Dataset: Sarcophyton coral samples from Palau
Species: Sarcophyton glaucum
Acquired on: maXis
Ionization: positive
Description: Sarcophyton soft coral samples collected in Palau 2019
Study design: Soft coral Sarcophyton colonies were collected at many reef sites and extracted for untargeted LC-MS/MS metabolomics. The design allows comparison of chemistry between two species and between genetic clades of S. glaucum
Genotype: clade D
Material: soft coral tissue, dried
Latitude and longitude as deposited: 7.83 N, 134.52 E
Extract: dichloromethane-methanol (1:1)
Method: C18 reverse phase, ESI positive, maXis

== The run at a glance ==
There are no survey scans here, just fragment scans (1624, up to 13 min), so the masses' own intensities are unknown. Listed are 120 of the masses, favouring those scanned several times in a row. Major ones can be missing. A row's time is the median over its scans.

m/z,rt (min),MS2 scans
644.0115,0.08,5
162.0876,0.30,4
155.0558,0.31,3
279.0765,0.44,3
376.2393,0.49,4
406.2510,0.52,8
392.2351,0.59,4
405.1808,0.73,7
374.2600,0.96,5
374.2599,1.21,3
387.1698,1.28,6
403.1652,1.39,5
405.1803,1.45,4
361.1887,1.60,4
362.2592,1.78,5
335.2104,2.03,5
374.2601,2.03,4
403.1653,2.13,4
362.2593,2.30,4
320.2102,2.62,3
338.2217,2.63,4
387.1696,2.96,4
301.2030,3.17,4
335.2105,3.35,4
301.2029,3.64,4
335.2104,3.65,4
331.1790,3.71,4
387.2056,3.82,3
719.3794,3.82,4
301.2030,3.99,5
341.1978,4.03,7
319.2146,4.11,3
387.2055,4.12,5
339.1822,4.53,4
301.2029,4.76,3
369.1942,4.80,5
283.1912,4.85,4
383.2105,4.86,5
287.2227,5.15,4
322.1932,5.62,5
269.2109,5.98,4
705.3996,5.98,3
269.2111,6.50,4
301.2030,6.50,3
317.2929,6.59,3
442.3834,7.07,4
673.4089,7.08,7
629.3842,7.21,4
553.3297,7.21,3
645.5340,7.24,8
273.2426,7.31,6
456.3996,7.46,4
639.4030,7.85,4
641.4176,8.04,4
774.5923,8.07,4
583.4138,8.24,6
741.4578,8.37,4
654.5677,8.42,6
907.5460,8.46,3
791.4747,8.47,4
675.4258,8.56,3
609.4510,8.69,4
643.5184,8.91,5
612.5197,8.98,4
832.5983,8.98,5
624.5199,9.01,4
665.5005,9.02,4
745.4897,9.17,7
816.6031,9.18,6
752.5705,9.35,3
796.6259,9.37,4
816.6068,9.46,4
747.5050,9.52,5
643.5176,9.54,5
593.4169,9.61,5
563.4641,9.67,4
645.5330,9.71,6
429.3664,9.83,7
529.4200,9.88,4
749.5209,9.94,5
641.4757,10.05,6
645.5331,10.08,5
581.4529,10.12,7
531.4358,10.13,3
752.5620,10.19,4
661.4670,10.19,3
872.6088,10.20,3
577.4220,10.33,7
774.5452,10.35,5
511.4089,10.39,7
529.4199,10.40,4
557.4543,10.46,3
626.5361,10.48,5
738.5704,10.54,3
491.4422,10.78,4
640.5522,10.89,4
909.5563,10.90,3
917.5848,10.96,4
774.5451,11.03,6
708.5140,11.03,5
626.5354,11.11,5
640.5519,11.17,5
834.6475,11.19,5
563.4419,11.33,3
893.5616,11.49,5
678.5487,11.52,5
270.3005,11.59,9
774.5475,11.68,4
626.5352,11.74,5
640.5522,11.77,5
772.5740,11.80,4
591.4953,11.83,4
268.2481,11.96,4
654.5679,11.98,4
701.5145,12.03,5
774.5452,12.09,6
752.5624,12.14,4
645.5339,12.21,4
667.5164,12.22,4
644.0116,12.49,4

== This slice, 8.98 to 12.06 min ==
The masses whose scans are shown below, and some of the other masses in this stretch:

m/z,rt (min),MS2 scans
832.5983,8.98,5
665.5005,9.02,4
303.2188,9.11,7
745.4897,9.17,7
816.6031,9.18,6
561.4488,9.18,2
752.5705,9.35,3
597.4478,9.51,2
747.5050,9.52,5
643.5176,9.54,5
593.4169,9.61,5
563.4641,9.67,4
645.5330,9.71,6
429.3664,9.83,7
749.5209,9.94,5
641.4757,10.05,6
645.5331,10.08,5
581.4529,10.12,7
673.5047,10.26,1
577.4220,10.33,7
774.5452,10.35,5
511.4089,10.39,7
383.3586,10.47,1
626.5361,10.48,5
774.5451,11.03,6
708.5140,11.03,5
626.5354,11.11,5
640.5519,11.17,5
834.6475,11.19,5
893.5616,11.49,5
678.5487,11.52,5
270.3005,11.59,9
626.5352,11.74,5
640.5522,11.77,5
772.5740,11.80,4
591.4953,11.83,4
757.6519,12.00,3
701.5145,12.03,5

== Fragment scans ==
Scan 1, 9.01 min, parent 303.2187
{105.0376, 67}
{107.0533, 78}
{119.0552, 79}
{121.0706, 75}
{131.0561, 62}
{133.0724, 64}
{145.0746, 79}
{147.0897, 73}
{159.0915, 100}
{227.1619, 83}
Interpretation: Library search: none. No confident formula.

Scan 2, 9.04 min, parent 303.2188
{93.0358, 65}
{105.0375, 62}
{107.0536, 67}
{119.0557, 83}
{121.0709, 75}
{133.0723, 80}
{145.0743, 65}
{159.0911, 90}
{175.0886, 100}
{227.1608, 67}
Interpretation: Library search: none. No confident formula.

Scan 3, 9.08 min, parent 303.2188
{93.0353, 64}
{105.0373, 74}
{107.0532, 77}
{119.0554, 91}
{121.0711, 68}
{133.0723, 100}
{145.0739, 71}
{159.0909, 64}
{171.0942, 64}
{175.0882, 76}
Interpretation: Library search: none. No confident formula.

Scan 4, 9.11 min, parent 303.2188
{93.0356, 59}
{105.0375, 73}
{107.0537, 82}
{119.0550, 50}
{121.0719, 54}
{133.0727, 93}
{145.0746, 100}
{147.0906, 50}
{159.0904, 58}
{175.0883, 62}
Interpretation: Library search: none. No confident formula.

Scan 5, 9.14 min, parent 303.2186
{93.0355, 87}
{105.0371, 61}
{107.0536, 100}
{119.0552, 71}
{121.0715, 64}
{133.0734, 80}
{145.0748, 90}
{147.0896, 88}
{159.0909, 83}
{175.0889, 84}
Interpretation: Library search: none. No confident formula.

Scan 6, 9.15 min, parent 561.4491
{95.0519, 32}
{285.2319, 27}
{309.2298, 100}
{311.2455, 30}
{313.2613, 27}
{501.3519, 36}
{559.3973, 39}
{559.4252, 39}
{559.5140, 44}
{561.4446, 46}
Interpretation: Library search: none. No confident formula.

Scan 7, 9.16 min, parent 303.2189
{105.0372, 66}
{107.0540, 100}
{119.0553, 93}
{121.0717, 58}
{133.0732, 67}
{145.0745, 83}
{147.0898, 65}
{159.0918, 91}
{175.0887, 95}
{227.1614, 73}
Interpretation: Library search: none. No confident formula.

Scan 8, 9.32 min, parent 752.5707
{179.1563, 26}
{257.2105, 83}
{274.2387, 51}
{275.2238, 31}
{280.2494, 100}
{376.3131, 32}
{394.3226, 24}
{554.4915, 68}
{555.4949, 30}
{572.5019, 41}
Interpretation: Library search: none. No confident formula.

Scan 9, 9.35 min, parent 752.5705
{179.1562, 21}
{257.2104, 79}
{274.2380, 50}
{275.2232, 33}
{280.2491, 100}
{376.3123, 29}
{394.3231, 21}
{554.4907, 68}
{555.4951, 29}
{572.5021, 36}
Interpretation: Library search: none. No confident formula.

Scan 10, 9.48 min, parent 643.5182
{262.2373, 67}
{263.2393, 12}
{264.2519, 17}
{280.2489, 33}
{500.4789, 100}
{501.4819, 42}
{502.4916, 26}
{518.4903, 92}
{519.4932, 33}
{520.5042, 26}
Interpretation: Best ion formula, uncertain: C36H72N2O5P+. Another ion of the same compound would help confirm this.

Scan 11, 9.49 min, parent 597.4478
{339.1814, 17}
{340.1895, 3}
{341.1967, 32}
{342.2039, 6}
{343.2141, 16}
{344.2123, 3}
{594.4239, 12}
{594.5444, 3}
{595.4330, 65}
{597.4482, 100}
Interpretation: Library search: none. Formula candidates: C33H61N2O7+, score 0.28.

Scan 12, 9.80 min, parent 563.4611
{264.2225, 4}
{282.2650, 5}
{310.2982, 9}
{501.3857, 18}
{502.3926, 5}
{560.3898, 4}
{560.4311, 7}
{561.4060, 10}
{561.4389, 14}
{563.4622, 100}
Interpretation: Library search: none. No confident formula.

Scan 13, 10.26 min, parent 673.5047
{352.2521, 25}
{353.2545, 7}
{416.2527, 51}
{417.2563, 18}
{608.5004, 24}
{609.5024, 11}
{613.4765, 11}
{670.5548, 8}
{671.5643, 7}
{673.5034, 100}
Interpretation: Best ion formula, uncertain: C41H69O7+. The call may need more than this one scan.

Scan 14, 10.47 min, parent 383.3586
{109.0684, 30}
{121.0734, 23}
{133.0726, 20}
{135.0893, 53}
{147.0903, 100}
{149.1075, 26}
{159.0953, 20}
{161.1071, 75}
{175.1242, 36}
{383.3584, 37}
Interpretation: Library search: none. No confident formula. Small ions: 161.1071 C10H13N2+, 149.1075 C9H13N2+.

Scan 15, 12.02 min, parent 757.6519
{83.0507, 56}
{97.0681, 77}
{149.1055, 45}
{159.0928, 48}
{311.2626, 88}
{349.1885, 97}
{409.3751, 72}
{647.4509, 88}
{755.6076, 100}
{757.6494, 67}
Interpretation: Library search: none. No confident formula.

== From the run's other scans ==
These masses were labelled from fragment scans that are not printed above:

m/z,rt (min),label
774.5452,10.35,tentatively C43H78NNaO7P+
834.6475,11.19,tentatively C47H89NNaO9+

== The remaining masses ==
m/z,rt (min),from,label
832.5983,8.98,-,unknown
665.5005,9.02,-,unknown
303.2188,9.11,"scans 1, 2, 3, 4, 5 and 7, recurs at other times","unknown (perhaps background, or a peak's tail)"
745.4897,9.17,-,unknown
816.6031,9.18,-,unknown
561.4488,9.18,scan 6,unknown
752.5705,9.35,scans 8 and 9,unknown
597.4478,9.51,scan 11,unknown
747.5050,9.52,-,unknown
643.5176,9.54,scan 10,tentatively C36H72N2O5P+
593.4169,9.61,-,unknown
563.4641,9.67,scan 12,unknown
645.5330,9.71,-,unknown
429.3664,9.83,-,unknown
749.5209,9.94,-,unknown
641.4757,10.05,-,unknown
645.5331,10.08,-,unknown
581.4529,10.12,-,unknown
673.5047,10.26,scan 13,tentatively C41H69O7+
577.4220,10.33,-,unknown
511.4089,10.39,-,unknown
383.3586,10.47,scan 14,unknown
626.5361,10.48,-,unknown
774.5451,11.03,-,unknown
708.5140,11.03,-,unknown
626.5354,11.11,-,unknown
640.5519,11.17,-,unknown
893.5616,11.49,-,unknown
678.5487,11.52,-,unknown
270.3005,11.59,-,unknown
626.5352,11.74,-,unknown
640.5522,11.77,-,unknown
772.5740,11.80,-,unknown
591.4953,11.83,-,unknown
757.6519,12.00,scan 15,unknown
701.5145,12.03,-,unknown